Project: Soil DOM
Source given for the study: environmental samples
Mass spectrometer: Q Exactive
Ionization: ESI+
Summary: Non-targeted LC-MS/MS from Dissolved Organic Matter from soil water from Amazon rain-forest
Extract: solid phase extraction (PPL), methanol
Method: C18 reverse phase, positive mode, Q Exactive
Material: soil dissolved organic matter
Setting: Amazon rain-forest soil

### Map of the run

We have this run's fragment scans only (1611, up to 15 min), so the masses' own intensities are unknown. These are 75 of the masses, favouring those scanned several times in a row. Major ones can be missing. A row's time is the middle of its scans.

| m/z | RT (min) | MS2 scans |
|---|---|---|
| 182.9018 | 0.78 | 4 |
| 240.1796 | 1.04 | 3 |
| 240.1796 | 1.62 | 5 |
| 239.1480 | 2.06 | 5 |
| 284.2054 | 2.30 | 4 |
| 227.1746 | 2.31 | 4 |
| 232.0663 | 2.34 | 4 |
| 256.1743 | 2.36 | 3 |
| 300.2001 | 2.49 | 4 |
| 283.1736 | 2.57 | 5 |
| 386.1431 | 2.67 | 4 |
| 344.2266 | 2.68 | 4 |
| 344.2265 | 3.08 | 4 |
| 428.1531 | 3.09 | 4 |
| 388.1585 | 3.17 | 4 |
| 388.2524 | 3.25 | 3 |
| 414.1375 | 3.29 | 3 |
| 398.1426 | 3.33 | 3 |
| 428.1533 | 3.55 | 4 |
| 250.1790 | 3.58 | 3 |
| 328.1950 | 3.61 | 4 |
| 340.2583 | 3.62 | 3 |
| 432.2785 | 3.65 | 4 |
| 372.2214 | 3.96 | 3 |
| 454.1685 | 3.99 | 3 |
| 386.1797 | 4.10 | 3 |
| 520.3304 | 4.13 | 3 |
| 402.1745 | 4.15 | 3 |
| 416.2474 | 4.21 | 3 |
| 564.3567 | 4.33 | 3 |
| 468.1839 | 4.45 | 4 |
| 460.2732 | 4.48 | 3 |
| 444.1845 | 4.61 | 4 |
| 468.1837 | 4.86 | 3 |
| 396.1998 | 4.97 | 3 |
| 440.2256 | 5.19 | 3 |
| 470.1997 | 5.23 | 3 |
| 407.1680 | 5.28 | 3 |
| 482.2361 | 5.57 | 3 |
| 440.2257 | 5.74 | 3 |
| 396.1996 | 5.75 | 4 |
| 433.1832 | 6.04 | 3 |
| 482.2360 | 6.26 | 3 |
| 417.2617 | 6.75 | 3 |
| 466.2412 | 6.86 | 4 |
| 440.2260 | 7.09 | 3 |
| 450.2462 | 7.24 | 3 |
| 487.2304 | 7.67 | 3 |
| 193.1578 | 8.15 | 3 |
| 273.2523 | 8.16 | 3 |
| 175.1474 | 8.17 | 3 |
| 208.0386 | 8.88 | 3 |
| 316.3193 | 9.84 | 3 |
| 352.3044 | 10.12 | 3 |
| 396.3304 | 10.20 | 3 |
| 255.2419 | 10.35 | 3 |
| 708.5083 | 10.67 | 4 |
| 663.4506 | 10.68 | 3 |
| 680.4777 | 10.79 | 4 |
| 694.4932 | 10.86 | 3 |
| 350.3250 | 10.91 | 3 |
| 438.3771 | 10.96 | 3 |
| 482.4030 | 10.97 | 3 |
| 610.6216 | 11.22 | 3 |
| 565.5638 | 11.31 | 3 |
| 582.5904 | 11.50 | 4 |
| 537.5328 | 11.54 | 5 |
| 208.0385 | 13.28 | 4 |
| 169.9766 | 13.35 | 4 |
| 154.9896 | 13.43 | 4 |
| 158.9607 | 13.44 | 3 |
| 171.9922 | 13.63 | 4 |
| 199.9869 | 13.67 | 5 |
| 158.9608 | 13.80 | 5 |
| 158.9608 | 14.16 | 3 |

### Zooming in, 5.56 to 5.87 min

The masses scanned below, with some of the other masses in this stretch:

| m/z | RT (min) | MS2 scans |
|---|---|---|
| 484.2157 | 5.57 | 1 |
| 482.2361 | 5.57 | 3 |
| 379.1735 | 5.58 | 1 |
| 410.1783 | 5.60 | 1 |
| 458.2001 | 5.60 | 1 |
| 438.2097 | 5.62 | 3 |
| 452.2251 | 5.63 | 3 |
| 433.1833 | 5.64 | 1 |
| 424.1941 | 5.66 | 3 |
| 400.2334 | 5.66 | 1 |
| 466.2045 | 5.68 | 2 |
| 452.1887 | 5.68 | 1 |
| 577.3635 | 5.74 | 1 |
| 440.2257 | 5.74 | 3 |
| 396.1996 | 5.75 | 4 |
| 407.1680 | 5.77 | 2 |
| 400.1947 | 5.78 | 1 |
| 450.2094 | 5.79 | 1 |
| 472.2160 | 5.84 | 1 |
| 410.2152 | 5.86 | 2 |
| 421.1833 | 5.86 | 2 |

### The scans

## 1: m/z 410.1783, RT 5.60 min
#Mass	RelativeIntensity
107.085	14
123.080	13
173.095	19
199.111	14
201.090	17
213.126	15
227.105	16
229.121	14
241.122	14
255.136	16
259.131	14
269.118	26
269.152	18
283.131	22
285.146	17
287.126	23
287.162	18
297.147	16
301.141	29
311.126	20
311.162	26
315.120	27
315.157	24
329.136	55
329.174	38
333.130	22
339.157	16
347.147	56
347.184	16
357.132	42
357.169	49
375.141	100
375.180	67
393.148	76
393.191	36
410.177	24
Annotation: C20H28NO8+; most likely C20H24O8 as [M+NH4]+. No structure assigned. Confidence 0.93.
Fragment ions: 410.177 = C20H28NO8+ (precursor); 375.141 = C20H23O7+ (H2O + NH3 lost); 357.132 = C20H21O6+ (2 H2O + NH3 lost); 347.147 = C19H23O6+ (CH5NO2 lost); 329.136 = C19H21O5+; 315.157 = C19H23O4+ (CH5NO4 lost); 311.126 = C19H19O4+; 301.141 = C18H21O4+; 297.147 = C19H21O3+; 287.162 = C18H23O3+; 287.126 = C17H19O4+; 285.146 = C18H21O3+; 283.131 = C18H19O3+; 269.152 = C18H21O2+; 259.131 = C16H19O3+; 255.136 = C17H19O2+; 241.122 = C16H17O2+; 229.121 = C15H17O2+; 227.105 = C15H15O2+; 213.126 = C15H17O+; 201.090 = C13H13O2+; 199.111 = C14H15O+; 173.095 = C12H13O+; 123.080 = C8H11O+; 107.085 = C8H11+

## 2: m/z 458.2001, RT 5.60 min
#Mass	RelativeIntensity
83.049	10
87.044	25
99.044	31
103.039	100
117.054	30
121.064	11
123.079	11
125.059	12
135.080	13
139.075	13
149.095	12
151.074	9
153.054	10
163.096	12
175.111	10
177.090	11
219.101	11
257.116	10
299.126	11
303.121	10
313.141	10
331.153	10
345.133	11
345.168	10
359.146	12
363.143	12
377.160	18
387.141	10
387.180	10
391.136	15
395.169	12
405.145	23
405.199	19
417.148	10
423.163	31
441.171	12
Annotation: Ion formula probably C21H32NO10+. Confidence 0.73.
Fragment ions: 423.163 = C21H27O9+ (H2O + NH3 lost); 395.169 = C20H27O8+ (CH5NO2 lost); 391.136 = C20H23O8+; 363.143 = C19H23O7+; 359.146 = C20H23O6+; 345.168 = C20H25O5+; 345.133 = C19H21O6+; 331.153 = C19H23O5+; 313.141 = C19H21O4+; 299.126 = C18H19O4+; 219.101 = C13H15O3+; 177.090 = C11H13O2+; 175.111 = C12H15O+; 163.096 = C7H15O4+; 153.054 = C8H9O3+; 151.074 = C9H11O2+; 149.095 = C10H13O+; 139.075 = C8H11O2+; 135.080 = C9H11O+; 125.059 = C7H9O2+; 123.079 = C8H11O+; 121.064 = C8H9O+; 117.054 = C5H9O3+; 103.039 = C4H7O3+; 99.044 = C5H7O2+; 87.044 = C4H7O2+; 83.049 = C5H7O+

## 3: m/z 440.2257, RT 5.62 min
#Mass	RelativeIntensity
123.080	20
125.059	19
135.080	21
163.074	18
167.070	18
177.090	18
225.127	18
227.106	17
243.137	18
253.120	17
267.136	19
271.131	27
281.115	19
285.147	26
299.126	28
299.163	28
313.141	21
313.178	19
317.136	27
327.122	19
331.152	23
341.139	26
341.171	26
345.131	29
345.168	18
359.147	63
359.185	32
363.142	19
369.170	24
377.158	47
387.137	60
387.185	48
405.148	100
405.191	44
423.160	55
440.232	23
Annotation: The ion is C22H34NO8+. A better scan would help confirm this.

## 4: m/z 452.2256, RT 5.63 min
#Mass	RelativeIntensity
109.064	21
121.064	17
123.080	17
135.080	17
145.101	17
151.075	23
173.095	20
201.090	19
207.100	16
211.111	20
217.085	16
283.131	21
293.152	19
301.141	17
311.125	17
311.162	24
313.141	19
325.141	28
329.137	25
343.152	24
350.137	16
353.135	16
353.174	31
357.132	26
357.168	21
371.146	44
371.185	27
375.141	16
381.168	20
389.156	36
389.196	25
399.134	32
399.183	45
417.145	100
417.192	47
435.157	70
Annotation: C23H34NO8+; most likely C23H30O8 as [M+NH4]+. No structure assigned. Confidence 0.94.
Fragment ions: 381.168 = C23H25O5+; 375.141 = C20H23O7+; 371.185 = C22H27O5+; 357.168 = C21H25O5+; 357.132 = C20H21O6+; 353.174 = C22H25O4+; 350.137 = C21H20NO4+; 343.152 = C20H23O5+; 325.141 = C20H21O4+; 311.162 = C20H23O3+; 301.141 = C18H21O4+; 293.152 = C20H21O2+; 217.085 = C13H13O3+; 211.111 = C15H15O+; 207.100 = C12H15O3+; 201.090 = C13H13O2+; 173.095 = C12H13O+; 151.075 = C9H11O2+; 145.101 = C11H13+; 135.080 = C9H11O+; 123.080 = C8H11O+; 121.064 = C8H9O+; 109.064 = C7H9O+

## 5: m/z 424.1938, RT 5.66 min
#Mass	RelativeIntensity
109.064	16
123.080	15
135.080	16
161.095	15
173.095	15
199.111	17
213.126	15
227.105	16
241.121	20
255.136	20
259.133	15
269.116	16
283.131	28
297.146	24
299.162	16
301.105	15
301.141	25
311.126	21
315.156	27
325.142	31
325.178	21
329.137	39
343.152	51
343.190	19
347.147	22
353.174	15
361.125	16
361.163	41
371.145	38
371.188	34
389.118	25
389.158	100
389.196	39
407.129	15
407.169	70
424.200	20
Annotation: C21H30NO8+; most likely C21H26O8 as [M+NH4]+. No structure assigned. Confidence 0.90.
Fragment ions: 424.200 = C21H30NO8+ (precursor); 407.169 = C21H27O8+ (NH3 lost); 389.158 = C21H25O7+ (H2O + NH3 lost); 361.163 = C20H25O6+ (CH5NO2 lost); 347.147 = C19H23O6+ (C2H7NO2 lost); 343.152 = C20H23O5+; 329.137 = C19H21O5+; 325.142 = C20H21O4+; 311.126 = C19H19O4+; 301.141 = C18H21O4+; 299.162 = C19H23O3+; 297.146 = C19H21O3+; 283.131 = C18H19O3+; 259.133 = C16H19O3+; 255.136 = C17H19O2+; 241.121 = C16H17O2+; 227.105 = C15H15O2+; 213.126 = C15H17O+; 199.111 = C14H15O+; 173.095 = C12H13O+; 161.095 = C11H13O+; 135.080 = C9H11O+; 123.080 = C8H11O+; 109.064 = C7H9O+

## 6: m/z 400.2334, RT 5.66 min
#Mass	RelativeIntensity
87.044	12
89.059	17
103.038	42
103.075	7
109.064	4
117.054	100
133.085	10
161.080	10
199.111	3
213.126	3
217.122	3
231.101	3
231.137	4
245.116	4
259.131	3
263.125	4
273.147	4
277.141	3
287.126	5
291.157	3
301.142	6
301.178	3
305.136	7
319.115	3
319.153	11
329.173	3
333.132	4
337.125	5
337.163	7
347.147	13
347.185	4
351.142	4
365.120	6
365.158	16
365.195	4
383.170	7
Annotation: Small ions: 161.080 C7H13O4+, 133.085 C6H13O3+, 117.054 C5H9O3+, 103.075 C5H11O2+, 103.038 C4H7O3+, 89.059 C4H9O2+, 87.044 C4H7O2+. Often a marker: 89.059 (polyethylene glycol unit); isomers are possible.

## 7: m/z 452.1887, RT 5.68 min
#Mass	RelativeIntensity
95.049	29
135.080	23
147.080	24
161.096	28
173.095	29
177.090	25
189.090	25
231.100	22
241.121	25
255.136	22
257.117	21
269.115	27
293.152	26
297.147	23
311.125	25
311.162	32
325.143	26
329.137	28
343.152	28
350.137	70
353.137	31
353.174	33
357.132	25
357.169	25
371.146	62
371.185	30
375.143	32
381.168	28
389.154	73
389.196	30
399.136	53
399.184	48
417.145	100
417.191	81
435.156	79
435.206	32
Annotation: The ion is C22H30NO9+. A better scan would help confirm this. Confidence 0.97.
Fragment ions: 375.143 = C20H23O7+ (C2H7NO2 lost); 371.146 = C21H23O6+; 357.169 = C21H25O5+ (CH5NO4 lost); 357.132 = C20H21O6+; 353.137 = C21H21O5+; 350.137 = C21H20NO4+; 343.152 = C20H23O5+; 329.137 = C19H21O5+; 325.143 = C20H21O4+; 311.162 = C20H23O3+; 311.125 = C19H19O4+; 297.147 = C19H21O3+; 293.152 = C20H21O2+; 269.115 = C17H17O3+; 257.117 = C16H17O3+; 255.136 = C17H19O2+; 241.121 = C16H17O2+; 231.100 = C14H15O3+; 189.090 = C12H13O2+; 177.090 = C11H13O2+; 173.095 = C12H13O+; 161.096 = C11H13O+; 147.080 = C10H11O+; 135.080 = C9H11O+; 95.049 = C6H7O+

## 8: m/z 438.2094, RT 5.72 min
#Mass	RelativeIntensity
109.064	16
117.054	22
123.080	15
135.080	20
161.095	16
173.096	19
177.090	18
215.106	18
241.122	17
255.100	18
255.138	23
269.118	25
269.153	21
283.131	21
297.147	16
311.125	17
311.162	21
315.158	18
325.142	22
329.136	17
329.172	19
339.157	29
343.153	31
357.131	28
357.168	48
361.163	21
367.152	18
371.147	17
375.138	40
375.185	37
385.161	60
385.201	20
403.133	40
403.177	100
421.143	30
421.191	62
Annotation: C22H32NO8+; most likely C22H28O8 as [M+NH4]+. No structure assigned. Confidence 0.95.
Fragment ions: 371.147 = C21H23O6+; 367.152 = C22H23O5+; 361.163 = C20H25O6+ (C2H7NO2 lost); 357.168 = C21H25O5+; 357.131 = C20H21O6+; 343.153 = C20H23O5+; 339.157 = C21H23O4+; 329.172 = C20H25O4+; 329.136 = C19H21O5+; 325.142 = C20H21O4+; 315.158 = C19H23O4+; 311.162 = C20H23O3+; 311.125 = C19H19O4+; 297.147 = C19H21O3+; 269.153 = C18H21O2+; 255.138 = C17H19O2+; 241.122 = C16H17O2+; 215.106 = C14H15O2+; 177.090 = C11H13O2+; 173.096 = C12H13O+; 161.095 = C11H13O+; 135.080 = C9H11O+; 123.080 = C8H11O+; 117.054 = C5H9O3+; 109.064 = C7H9O+

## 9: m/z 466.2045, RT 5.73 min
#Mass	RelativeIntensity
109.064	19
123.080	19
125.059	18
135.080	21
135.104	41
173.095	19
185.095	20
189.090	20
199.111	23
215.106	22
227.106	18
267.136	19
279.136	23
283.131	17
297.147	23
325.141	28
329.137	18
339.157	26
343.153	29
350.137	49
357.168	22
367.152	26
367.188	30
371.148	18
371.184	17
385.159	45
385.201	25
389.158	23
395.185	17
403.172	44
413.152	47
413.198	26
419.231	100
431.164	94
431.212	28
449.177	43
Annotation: Ion formula probably C23H32NO9+. Confidence 0.80.
Fragment ions: 403.172 = C22H27O7+ (CH5NO2 lost); 389.158 = C21H25O7+ (C2H7NO2 lost); 371.184 = C22H27O5+ (CH5NO4 lost); 371.148 = C21H23O6+; 367.152 = C22H23O5+; 357.168 = C21H25O5+; 350.137 = C21H20NO4+; 343.153 = C20H23O5+; 339.157 = C21H23O4+; 329.137 = C19H21O5+; 325.141 = C20H21O4+; 297.147 = C19H21O3+; 283.131 = C18H19O3+; 267.136 = C18H19O2+; 227.106 = C15H15O2+; 215.106 = C14H15O2+; 199.111 = C14H15O+; 189.090 = C12H13O2+; 185.095 = C13H13O+; 173.095 = C12H13O+; 135.080 = C9H11O+; 125.059 = C7H9O2+; 123.080 = C8H11O+; 109.064 = C7H9O+

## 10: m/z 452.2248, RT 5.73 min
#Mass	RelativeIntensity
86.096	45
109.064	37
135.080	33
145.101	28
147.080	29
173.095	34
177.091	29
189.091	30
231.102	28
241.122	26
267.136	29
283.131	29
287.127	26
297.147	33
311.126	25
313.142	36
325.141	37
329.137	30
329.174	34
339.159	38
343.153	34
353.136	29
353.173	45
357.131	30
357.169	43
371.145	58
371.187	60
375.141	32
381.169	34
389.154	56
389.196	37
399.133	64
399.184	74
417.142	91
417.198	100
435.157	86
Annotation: The ion is C23H34NO8+. Confidence 0.99.
Fragment ions: 381.169 = C23H25O5+; 375.141 = C20H23O7+; 357.169 = C21H25O5+; 357.131 = C20H21O6+; 353.173 = C22H25O4+; 353.136 = C21H21O5+; 343.153 = C20H23O5+; 339.159 = C21H23O4+; 329.174 = C20H25O4+; 325.141 = C20H21O4+; 287.127 = C17H19O4+; 241.122 = C16H17O2+; 231.102 = C14H15O3+; 189.091 = C12H13O2+; 177.091 = C11H13O2+; 173.095 = C12H13O+; 147.080 = C10H11O+; 145.101 = C11H13+; 135.080 = C9H11O+; 109.064 = C7H9O+

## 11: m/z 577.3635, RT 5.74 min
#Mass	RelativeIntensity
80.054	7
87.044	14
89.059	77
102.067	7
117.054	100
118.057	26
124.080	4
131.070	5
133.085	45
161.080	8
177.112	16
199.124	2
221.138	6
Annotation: Small ions: 161.080 C7H13O4+, 133.085 C6H13O3+, 131.070 C6H11O3+, 117.054 C5H9O3+, 89.059 C4H9O2+, 87.044 C4H7O2+. Often a marker: 133.085 (polyethylene glycol unit), 89.059 (polyethylene glycol unit); isomers are possible.

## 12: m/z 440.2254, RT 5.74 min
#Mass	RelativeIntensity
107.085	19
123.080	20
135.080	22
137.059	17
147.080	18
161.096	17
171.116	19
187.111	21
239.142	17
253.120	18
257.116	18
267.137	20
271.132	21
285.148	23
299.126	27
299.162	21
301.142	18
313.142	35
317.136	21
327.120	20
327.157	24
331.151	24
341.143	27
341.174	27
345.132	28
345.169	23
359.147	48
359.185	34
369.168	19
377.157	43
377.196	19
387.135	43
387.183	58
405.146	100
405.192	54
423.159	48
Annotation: C22H34NO8+; most likely C22H30O8 as [M+NH4]+. No structure assigned. Confidence 0.91.
Fragment ions: 377.157 = C20H25O7+; 369.168 = C22H25O5+; 359.147 = C20H23O6+; 345.169 = C20H25O5+; 345.132 = C19H21O6+; 341.174 = C21H25O4+; 327.157 = C20H23O4+; 327.120 = C19H19O5+; 313.142 = C19H21O4+; 299.162 = C19H23O3+; 239.142 = C17H19O+; 187.111 = C13H15O+; 171.116 = C13H15+; 161.096 = C11H13O+; 147.080 = C10H11O+; 137.059 = C8H9O2+; 135.080 = C9H11O+; 123.080 = C8H11O+; 107.085 = C8H11+

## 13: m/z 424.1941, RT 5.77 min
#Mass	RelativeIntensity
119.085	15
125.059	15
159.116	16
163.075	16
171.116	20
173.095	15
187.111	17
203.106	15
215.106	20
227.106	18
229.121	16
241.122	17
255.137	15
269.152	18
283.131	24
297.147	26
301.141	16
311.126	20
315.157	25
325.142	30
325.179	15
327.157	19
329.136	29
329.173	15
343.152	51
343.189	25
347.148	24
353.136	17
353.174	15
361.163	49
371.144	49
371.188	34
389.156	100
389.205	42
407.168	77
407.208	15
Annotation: C21H30NO8+; most likely C21H26O8 as [M+NH4]+. No structure assigned. Confidence 0.90.
Fragment ions: 407.168 = C21H27O8+ (NH3 lost); 361.163 = C20H25O6+ (CH5NO2 lost); 353.136 = C21H21O5+; 347.148 = C19H23O6+ (C2H7NO2 lost); 343.152 = C20H23O5+; 329.173 = C20H25O4+ (CH5NO4 lost); 329.136 = C19H21O5+; 327.157 = C20H23O4+; 325.142 = C20H21O4+; 315.157 = C19H23O4+; 311.126 = C19H19O4+; 301.141 = C18H21O4+; 297.147 = C19H21O3+; 283.131 = C18H19O3+; 269.152 = C18H21O2+; 255.137 = C17H19O2+; 241.122 = C16H17O2+; 229.121 = C15H17O2+; 227.106 = C15H15O2+; 215.106 = C14H15O2+; 203.106 = C13H15O2+; 187.111 = C13H15O+; 173.095 = C12H13O+; 171.116 = C13H15+; 163.075 = C10H11O2+; 159.116 = C12H15+; 125.059 = C7H9O2+; 119.085 = C9H11+

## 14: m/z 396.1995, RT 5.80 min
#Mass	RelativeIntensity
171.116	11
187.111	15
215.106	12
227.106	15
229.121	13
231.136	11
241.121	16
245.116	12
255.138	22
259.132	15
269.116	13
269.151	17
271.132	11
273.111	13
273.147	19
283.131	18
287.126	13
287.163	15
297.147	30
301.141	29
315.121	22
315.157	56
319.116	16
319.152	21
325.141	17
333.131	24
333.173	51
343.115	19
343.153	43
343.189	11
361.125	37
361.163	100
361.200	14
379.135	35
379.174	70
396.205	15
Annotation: C20H30NO7+; most likely C20H26O7 as [M+NH4]+. No structure assigned. Confidence 0.97.
Fragment ions: 379.174 = C20H27O7+ (NH3 lost); 361.163 = C20H25O6+ (H2O + NH3 lost); 343.153 = C20H23O5+ (2 H2O + NH3 lost); 333.131 = C18H21O6+; 325.141 = C20H21O4+; 319.152 = C18H23O5+ (C2H7NO2 lost); 319.116 = C17H19O6+; 315.157 = C19H23O4+; 315.121 = C18H19O5+; 301.141 = C18H21O4+; 297.147 = C19H21O3+; 287.163 = C18H23O3+; 287.126 = C17H19O4+; 283.131 = C18H19O3+; 273.147 = C17H21O3+; 271.132 = C17H19O3+; 269.116 = C17H17O3+; 259.132 = C16H19O3+; 255.138 = C17H19O2+; 245.116 = C15H17O3+; 231.136 = C15H19O2+; 229.121 = C15H17O2+; 215.106 = C14H15O2+; 187.111 = C13H15O+; 171.116 = C13H15+

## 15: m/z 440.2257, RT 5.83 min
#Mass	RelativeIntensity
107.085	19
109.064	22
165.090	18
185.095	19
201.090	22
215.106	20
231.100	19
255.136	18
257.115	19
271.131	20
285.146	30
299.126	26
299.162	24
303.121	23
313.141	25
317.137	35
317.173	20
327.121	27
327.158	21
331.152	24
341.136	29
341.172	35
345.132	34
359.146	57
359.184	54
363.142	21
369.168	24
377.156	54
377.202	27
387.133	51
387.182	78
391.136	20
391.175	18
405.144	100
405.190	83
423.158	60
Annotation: The ion is C22H34NO8+. Confidence 0.99.
Fragment ions: 405.190 = C22H29O7+ (H2O + NH3 lost); 391.175 = C21H27O7+; 369.168 = C22H25O5+; 363.142 = C19H23O7+; 359.184 = C21H27O5+; 359.146 = C20H23O6+; 345.132 = C19H21O6+; 341.172 = C21H25O4+; 341.136 = C20H21O5+; 331.152 = C19H23O5+; 327.158 = C20H23O4+; 327.121 = C19H19O5+; 317.173 = C19H25O4+; 313.141 = C19H21O4+; 299.162 = C19H23O3+; 231.100 = C14H15O3+; 215.106 = C14H15O2+; 201.090 = C13H13O2+; 185.095 = C13H13O+; 165.090 = C10H13O2+; 109.064 = C7H9O+; 107.085 = C8H11+

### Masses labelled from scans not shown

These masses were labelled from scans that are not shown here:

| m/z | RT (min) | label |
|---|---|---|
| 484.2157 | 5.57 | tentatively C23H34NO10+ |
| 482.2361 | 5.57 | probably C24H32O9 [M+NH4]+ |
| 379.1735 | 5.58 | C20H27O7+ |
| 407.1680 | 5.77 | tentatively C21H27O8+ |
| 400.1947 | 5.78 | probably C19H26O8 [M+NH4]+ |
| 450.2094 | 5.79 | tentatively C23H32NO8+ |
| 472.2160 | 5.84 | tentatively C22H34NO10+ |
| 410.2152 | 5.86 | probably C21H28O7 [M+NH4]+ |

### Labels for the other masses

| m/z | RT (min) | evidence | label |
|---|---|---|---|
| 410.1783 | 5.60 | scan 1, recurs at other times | probably C20H24O8 [M+NH4]+ (perhaps background, or a peak's tail) |
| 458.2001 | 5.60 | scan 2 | tentatively C21H32NO10+ |
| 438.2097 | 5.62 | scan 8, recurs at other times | probably C22H28O8 [M+NH4]+ (perhaps background, or a peak's tail) |
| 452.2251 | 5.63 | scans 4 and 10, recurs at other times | probably C23H30O8 [M+NH4]+ (perhaps background, or a peak's tail) |
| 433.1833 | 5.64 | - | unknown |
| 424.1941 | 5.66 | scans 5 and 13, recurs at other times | probably C21H26O8 [M+NH4]+ (perhaps background, or a peak's tail) |
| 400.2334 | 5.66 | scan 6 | unknown |
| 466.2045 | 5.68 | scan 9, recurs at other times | tentatively C23H32NO9+ (perhaps background, or a peak's tail) |
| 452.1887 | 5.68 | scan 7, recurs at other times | probably C22H30NO9+ (perhaps background, or a peak's tail) |
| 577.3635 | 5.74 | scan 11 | unknown |
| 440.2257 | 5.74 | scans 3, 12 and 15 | probably C22H30O8 [M+NH4]+ |
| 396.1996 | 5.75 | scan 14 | probably C20H26O7 [M+NH4]+ |
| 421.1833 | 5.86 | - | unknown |